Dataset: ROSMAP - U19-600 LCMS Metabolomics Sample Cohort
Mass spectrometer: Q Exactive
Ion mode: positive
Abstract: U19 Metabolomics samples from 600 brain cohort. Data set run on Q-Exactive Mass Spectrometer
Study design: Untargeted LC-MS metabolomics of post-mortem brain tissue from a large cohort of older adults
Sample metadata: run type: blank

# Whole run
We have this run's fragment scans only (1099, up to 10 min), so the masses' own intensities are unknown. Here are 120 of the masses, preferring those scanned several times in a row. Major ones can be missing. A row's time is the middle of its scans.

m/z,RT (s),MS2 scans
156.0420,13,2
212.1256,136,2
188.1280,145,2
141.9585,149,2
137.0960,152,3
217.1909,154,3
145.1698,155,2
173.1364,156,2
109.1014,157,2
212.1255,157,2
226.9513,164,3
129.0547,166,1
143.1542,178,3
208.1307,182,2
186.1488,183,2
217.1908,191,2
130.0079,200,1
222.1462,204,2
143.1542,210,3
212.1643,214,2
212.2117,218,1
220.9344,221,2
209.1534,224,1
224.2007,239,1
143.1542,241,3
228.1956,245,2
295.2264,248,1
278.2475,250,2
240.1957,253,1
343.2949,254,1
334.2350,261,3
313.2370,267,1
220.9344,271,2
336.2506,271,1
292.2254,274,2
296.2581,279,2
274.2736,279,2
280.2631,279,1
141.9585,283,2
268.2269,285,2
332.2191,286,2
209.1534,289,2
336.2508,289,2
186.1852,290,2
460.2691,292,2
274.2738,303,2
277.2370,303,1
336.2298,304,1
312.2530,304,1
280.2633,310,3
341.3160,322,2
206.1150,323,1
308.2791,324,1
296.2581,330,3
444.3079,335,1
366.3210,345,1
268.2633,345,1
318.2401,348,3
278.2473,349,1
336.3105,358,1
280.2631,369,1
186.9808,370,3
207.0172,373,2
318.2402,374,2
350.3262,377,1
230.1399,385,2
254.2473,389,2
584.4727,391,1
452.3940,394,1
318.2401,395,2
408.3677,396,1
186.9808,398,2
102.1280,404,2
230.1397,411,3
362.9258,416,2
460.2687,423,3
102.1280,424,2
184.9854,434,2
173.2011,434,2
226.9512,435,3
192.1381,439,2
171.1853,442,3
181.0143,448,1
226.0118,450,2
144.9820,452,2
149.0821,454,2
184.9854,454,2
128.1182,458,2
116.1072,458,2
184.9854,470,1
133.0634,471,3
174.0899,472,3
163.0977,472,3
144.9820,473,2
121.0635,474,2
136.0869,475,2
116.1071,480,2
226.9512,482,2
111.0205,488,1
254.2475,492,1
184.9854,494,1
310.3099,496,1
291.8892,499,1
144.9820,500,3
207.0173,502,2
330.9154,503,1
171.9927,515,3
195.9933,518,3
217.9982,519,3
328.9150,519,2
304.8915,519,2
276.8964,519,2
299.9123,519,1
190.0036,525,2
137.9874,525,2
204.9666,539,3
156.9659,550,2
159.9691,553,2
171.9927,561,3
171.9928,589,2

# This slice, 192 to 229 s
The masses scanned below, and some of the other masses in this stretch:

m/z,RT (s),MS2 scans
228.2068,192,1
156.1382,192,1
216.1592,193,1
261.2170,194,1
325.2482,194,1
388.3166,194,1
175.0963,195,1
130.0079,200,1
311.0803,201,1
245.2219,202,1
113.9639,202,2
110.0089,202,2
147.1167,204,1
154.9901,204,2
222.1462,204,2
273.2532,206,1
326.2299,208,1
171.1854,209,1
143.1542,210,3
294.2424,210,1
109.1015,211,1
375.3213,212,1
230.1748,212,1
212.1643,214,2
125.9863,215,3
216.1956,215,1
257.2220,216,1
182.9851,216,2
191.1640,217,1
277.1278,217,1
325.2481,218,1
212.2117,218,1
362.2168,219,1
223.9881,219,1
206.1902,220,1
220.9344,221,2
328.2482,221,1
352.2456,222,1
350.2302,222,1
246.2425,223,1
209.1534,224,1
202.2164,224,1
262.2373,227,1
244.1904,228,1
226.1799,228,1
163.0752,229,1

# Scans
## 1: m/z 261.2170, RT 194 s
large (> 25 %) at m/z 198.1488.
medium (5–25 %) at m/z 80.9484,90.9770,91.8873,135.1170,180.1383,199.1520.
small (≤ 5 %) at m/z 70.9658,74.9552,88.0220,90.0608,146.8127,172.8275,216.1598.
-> Best ion formula, uncertain: C13H29N2O3+. This ion alone may not settle the call.
Annotated peaks:
  135.1170: C10H15+
  180.1383: C11H18NO+
  198.1488: C11H20NO2+
  216.1598: C11H22NO3+ (loss of C2H7N)

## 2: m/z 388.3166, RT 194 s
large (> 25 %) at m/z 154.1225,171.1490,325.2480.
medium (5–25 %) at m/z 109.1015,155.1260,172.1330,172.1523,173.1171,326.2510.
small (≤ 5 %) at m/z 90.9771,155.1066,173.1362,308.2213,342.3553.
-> Low-mass fragments fit 109.1015 C8H13+. Tentative formulas, best first: C20H42N3O4+, score 0.15. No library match.

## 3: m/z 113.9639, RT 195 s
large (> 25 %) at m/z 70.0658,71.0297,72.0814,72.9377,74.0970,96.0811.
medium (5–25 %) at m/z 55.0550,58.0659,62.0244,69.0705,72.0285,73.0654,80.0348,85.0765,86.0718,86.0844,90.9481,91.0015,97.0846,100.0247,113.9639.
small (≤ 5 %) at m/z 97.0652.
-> Reads as iron adduct ion (FeC2H4NO+). A better scan would help confirm this.

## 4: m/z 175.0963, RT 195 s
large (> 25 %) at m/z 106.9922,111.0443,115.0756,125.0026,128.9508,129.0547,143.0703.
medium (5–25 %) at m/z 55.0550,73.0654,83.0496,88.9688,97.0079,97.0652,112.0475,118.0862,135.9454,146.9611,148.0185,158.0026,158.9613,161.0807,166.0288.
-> [M+H]+ of C8H14O4, probably Dimethyl adipate, COC(=O)CCCCC(=O)OC.
Ranked candidates for C8H14O4 [M+H]+:
  Dimethyl adipate, COC(=O)CCCCC(=O)OC (75%)
  other (25%)
Annotated peaks:
  55.0550: C4H7+ (loss of C4H8O4)
  73.0654: C4H9O+ (loss of C4H6O3)
  83.0496: C5H7O+ (loss of C3H8O3)
  97.0652: C6H9O+ (loss of C2H6O3)
  111.0443: C6H7O2+
  115.0756: C6H11O2+ (loss of C2H4O2)
  129.0547: C6H9O3+ (loss of C2H6O)
  143.0703: C7H11O3+ (loss of CH4O)
  161.0807: C7H13O4+ (loss of CH2)

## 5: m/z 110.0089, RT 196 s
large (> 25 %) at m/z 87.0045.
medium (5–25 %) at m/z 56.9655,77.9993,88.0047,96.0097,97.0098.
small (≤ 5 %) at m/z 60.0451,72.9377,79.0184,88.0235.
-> Reads as magnesium adduct ion (MgC3H4NO2+).

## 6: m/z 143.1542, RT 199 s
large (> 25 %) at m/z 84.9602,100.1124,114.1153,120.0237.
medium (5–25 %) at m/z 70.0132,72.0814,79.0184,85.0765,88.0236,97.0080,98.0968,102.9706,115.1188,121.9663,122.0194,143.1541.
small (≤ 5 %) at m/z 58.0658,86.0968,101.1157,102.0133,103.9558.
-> Ion C8H19N2+, likely [M+H]+ of C8H18N2; structure open.
Annotated peaks:
  58.0658: C3H8N+ (loss of C5H11N)
  72.0814: C4H10N+ (loss of C4H9N)
  85.0765: C4H9N2+ (loss of C4H10)
  98.0968: C6H12N+ (loss of C2H7N)
  100.1124: C6H14N+ (loss of C2H5N)
  143.1541: precursor

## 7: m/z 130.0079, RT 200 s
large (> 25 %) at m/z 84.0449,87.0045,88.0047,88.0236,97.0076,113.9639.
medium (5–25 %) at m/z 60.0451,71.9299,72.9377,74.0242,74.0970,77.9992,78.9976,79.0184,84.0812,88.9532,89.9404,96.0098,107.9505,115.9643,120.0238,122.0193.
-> Low-mass fragments fit 79.0184 C5H3O+. Formula: undetermined. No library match.

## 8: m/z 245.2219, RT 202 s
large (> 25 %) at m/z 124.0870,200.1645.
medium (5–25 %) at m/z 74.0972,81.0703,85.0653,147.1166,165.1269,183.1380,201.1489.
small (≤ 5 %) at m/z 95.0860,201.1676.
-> Losses from the precursor: C2H7N to 200.1645. Low-mass fragments fit 85.0653 C5H9O+, 74.0972 C4H12N+. Formula: undetermined. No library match.

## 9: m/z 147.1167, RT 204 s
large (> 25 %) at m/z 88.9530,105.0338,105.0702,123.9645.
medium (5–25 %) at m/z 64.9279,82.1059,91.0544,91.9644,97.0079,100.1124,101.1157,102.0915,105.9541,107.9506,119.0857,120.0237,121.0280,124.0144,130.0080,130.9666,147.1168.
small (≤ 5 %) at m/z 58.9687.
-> Composition C11H15+; not identified further. Possibly formed in the source. Some main peaks are unassigned, so the spectrum may be mixed.

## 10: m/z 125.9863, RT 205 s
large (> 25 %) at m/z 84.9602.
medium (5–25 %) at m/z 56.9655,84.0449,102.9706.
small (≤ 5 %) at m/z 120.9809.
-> Reads as calcium adduct ion (CaC3H4NO2+).

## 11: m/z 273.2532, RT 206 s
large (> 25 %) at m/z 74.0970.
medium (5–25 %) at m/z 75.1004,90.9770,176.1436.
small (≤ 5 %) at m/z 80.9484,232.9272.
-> Best ion formula, uncertain: C15H33N2O2+.
Annotated peaks:
  74.0970: C4H12N+ (loss of C11H21NO2)

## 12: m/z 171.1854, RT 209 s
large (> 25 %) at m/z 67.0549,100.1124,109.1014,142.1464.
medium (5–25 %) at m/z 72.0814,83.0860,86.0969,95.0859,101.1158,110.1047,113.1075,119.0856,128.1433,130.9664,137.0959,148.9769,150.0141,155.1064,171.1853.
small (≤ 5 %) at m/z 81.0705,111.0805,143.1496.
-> Ion C10H23N2+, likely [M+H]+ of C10H22N2; structure open.
Annotated peaks:
  67.0549: C5H7+
  72.0814: C4H10N+ (loss of C6H13N)
  81.0705: C6H9+
  83.0860: C6H11+ (loss of C4H12N2)
  86.0969: C5H12N+ (loss of C5H11N)
  100.1124: C6H14N+ (loss of C4H9N)
  113.1075: C6H13N2+ (loss of C4H10)
  128.1433: C8H18N+ (loss of C2H5N)
  171.1853: precursor

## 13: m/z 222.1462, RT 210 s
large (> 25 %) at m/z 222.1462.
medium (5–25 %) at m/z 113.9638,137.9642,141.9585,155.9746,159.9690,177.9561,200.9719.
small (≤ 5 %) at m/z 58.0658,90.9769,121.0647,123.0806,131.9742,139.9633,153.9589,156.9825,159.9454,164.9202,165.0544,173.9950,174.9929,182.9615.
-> Composition C11H21NNaO2+; not identified further. This ion alone may not settle the call.

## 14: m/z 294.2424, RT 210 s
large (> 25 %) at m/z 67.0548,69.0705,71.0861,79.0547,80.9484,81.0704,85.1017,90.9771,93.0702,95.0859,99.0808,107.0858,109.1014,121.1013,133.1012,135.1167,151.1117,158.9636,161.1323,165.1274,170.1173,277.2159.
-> Best ion formula, uncertain: C18H32NO2+.
Annotated peaks:
  67.0548: C5H7+
  69.0705: C5H9+
  71.0861: C5H11+
  79.0547: C6H7+
  81.0704: C6H9+
  85.1017: C6H13+
  93.0702: C7H9+
  95.0859: C7H11+ (loss of C11H21NO2)
  99.0808: C6H11O+ (loss of C12H21NO)
  107.0858: C8H11+ (loss of C10H21NO2)
  109.1014: C8H13+ (loss of C10H19NO2)
  121.1013: C9H13+ (loss of C9H19NO2)
  133.1012: C10H13+ (loss of C8H19NO2)
  135.1167: C10H15+ (loss of C8H17NO2)
  151.1117: C10H15O+ (loss of C8H17NO)
  161.1323: C12H17+ (loss of C6H15NO2)
  165.1274: C11H17O+ (loss of C7H15NO)
  170.1173: C9H16NO2+ (loss of C9H16)
  277.2159: C18H29O2+ (loss of NH3)

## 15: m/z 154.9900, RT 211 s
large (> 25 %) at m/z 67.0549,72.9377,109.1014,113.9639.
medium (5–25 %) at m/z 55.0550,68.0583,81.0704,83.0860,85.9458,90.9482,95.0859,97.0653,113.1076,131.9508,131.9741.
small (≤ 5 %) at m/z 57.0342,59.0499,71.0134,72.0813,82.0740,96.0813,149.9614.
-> Reads as iron adduct ion (FeC4H7N2O+).

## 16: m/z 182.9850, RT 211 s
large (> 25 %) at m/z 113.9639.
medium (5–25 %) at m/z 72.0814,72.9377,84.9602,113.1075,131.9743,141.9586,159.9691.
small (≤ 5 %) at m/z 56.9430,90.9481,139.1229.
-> Reads as inorganic or metal-containing ion.

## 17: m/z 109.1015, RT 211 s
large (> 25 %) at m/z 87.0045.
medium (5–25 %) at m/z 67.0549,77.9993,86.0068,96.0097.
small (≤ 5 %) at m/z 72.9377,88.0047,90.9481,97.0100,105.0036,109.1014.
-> Composition C8H13+; not identified further. Possibly formed in the source. Some main peaks are unassigned, so the spectrum may be mixed.

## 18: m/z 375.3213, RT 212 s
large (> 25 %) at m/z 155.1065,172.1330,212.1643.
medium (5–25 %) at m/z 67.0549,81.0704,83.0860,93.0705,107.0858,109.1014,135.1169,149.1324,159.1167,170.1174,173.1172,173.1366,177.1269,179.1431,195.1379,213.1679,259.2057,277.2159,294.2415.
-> Low-mass fragments fit 159.1167 C12H15+, 149.1324 C11H17+, 135.1169 C10H15+, 109.1014 C8H13+, 107.0858 C8H11+, 93.0705 C7H9+, 83.0860 C6H11+, 81.0704 C6H9+, 67.0549 C5H7+. Tentative formulas, best first: C20H43N2O4+, score 0.42. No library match.

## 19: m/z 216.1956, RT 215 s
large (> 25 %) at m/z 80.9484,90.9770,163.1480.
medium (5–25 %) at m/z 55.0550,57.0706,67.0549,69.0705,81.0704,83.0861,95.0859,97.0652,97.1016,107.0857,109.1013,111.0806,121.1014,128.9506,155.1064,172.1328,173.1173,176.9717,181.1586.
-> Composition C12H26NO2+; not identified further.
Annotated peaks:
  55.0550: C4H7+ (loss of C8H19NO2)
  57.0706: C4H9+ (loss of C8H17NO2)
  67.0549: C5H7+
  69.0705: C5H9+ (loss of C7H17NO2)
  81.0704: C6H9+
  83.0861: C6H11+ (loss of C6H15NO2)
  95.0859: C7H11+
  97.0652: C6H9O+
  97.1016: C7H13+ (loss of C5H13NO2)
  107.0857: C8H11+
  109.1013: C8H13+
  111.0806: C7H11O+
  121.1014: C9H13+
  163.1480: C12H19+ (loss of 2 H2O + NH3)
  172.1328: C9H18NO2+ (loss of C3H8)
  181.1586: C12H21O+ (loss of H2O + NH3)

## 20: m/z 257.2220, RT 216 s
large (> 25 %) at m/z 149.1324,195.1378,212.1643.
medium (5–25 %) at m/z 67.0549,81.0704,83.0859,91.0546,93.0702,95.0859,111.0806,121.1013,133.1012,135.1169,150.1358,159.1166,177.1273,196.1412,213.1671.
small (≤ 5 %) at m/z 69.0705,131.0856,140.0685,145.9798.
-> Best ion formula, uncertain: C14H29N2O2+. This spectrum alone may not be enough to confirm it.
Ranked candidates for C14H28N2O2 [M+H]+:
  N-[2-(hexanoylamino)ethyl]hexanamide, CCCCCC(=O)NCCNC(=O)CCCCC (22%)
  other (78%)
Annotated peaks:
  67.0549: C5H7+ (loss of C9H22N2O2)
  69.0705: C5H9+ (loss of C9H20N2O2)
  81.0704: C6H9+ (loss of C8H20N2O2)
  83.0859: C6H11+ (loss of C8H18N2O2)
  91.0546: C7H7+
  93.0702: C7H9+
  95.0859: C7H11+ (loss of C7H18N2O2)
  111.0806: C7H11O+ (loss of C7H18N2O)
  121.1013: C9H13+
  131.0856: C10H11+
  133.1012: C10H13+
  135.1169: C10H15+
  149.1324: C11H17+
  212.1643: C12H22NO2+ (loss of C2H7N)

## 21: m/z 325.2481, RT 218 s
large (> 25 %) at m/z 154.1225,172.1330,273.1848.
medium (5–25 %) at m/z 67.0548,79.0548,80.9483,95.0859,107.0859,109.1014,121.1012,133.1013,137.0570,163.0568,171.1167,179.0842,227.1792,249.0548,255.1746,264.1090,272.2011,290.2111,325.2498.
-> Ion C18H33N2O3+, likely [M+H]+ of C18H32N2O3; structure open.
Annotated peaks:
  67.0548: C5H7+
  79.0548: C6H7+
  95.0859: C7H11+
  107.0859: C8H11+
  109.1014: C8H13+
  121.1012: C9H13+
  133.1013: C10H13+ (loss of C8H20N2O3)
  154.1225: C9H16NO+ (loss of C9H17NO2)
  171.1167: C13H15+
  172.1330: C9H18NO2+ (loss of C9H15NO)
  227.1792: C17H23+
  272.2011: C18H26NO+ (loss of 2 H2O + NH3)
  290.2111: C18H28NO2+ (loss of H2O + NH3)
  325.2498: precursor

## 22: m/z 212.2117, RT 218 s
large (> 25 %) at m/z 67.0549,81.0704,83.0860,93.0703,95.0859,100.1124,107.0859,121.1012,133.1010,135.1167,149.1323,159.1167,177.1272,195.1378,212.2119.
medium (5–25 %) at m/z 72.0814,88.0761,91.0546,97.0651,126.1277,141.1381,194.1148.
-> Best ion formula, uncertain: C12H26N3+. This ion alone may not settle the call.
Annotated peaks:
  67.0549: C5H7+ (loss of C7H19N3)
  72.0814: C4H10N+ (loss of C8H16N2)
  81.0704: C6H9+ (loss of C6H17N3)
  83.0860: C6H11+ (loss of C6H15N3)
  91.0546: C7H7+
  93.0703: C7H9+
  95.0859: C7H11+ (loss of C5H15N3)
  100.1124: C6H14N+ (loss of C6H12N2)
  107.0859: C8H11+
  126.1277: C8H16N+ (loss of C4H10N2)
  141.1381: C8H17N2+ (loss of C4H9N)
  212.2119: precursor

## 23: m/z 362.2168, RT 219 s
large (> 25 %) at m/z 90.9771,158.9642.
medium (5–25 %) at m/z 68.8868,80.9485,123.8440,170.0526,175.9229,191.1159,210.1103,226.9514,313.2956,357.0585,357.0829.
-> Composition C17H32NO7+; not identified further. A better scan would help confirm this. Some main peaks are unassigned, so the spectrum may be mixed.

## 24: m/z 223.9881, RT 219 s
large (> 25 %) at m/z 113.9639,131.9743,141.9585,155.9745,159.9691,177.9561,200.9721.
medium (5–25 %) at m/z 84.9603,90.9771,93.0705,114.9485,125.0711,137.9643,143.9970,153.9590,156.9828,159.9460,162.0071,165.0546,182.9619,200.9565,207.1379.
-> Reads as inorganic or metal-containing ion.

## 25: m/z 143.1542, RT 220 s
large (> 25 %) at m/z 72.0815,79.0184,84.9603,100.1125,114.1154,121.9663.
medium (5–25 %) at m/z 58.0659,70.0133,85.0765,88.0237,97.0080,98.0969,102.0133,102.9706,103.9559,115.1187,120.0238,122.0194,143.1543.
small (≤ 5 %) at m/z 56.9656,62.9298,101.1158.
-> Ion C8H19N2+, likely [M+H]+ of C8H18N2; structure open.
Annotated peaks:
  58.0659: C3H8N+ (loss of C5H11N)
  72.0815: C4H10N+ (loss of C4H9N)
  85.0765: C4H9N2+ (loss of C4H10)
  98.0969: C6H12N+ (loss of C2H7N)
  100.1125: C6H14N+ (loss of C2H5N)
  143.1543: precursor

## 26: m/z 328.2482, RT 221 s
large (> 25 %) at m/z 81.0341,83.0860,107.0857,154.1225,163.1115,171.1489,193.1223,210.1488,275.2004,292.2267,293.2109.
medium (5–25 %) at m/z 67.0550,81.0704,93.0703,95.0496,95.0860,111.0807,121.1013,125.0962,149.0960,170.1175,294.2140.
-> Best ion formula, uncertain: C18H34NO4+.
Annotated peaks:
  67.0550: C5H7+
  81.0341: C5H5O+
  81.0704: C6H9+
  83.0860: C6H11+
  93.0703: C7H9+
  95.0496: C6H7O+
  95.0860: C7H11+
  107.0857: C8H11+
  111.0807: C7H11O+
  121.1013: C9H13+
  125.0962: C8H13O+
  149.0960: C10H13O+
  154.1225: C9H16NO+ (loss of C9H18O3)
  163.1115: C11H15O+
  170.1175: C9H16NO2+ (loss of C9H18O2)
  210.1488: C12H20NO2+ (loss of C6H14O2)
  275.2004: C18H27O2+ (loss of 2 H2O + NH3)
  292.2267: C18H30NO2+ (loss of 2 H2O)
  293.2109: C18H29O3+ (loss of H2O + NH3)

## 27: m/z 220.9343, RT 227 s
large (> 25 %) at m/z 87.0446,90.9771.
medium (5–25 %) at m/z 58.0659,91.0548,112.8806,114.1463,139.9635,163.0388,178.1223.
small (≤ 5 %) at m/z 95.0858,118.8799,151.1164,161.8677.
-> Reads as inorganic or metal-containing ion. A better scan would help confirm this.

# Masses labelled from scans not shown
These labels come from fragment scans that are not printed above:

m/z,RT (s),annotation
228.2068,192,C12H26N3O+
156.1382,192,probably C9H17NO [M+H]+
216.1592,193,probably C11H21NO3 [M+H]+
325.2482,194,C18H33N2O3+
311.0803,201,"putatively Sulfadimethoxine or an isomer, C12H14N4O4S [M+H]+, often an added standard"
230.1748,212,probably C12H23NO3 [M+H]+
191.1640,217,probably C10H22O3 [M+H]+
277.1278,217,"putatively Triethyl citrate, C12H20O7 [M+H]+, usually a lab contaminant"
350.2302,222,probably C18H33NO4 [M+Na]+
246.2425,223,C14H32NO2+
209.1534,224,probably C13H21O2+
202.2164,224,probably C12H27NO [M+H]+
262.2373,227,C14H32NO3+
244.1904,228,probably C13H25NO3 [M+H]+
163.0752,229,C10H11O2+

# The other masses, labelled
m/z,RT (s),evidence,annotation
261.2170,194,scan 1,tentatively C13H29N2O3+
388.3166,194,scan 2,unknown
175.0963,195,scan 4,"likely Dimethyl adipate, C8H14O4 [M+H]+, usually a lab contaminant"
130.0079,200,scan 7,unknown
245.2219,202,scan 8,unknown
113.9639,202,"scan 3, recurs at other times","probably an iron adduct ion (perhaps background, or a peak's tail)"
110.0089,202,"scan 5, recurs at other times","probably a magnesium adduct ion (perhaps background, or a peak's tail)"
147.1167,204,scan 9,probably C11H15+ (the spectrum may be mixed)
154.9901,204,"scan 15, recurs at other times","probably an iron adduct ion (perhaps background, or a peak's tail)"
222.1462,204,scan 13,probably C11H21NNaO2+
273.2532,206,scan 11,tentatively C15H33N2O2+
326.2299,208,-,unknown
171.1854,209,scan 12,probably C10H22N2 [M+H]+
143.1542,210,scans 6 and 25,probably C8H18N2 [M+H]+
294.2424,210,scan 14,tentatively C18H32NO2+
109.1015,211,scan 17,probably C8H13+ (the spectrum may be mixed)
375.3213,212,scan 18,unknown
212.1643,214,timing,probably [M+H-H2O]+ of the molecule that gives 230.1748 (C12H23NO3)
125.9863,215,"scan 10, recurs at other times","probably a calcium adduct ion (perhaps background, or a peak's tail)"
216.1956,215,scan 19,C12H26NO2+
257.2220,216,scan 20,tentatively C14H29N2O2+
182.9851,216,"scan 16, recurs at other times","probably an inorganic or metal-containing ion (perhaps background, or a peak's tail)"
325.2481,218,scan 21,probably C18H32N2O3 [M+H]+
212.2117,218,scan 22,tentatively C12H26N3+
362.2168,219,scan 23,probably C17H32NO7+ (the spectrum may be mixed)
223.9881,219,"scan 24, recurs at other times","probably an inorganic or metal-containing ion (perhaps background, or a peak's tail)"
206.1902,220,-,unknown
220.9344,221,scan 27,probably an inorganic or metal-containing ion
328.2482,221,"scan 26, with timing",probably [M+H]+ of the molecule that gives 350.2302 (C18H33NO4)
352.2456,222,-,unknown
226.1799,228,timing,probably [M+H-H2O]+ of the molecule that gives 244.1904 (C13H25NO3)

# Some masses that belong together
- At 212 s, 2 masses probably come from one molecule, C12H23NO3: 230.1748 [M+H]+ and 212.1643 [M+H-H2O]+.
- At 222 s, 2 masses probably come from one molecule, C18H33NO4: 350.2302 [M+Na]+ and 328.2482 [M+H]+.
- At 228 s, 2 masses probably come from one molecule, C13H25NO3: 244.1904 [M+H]+ and 226.1799 [M+H-H2O]+.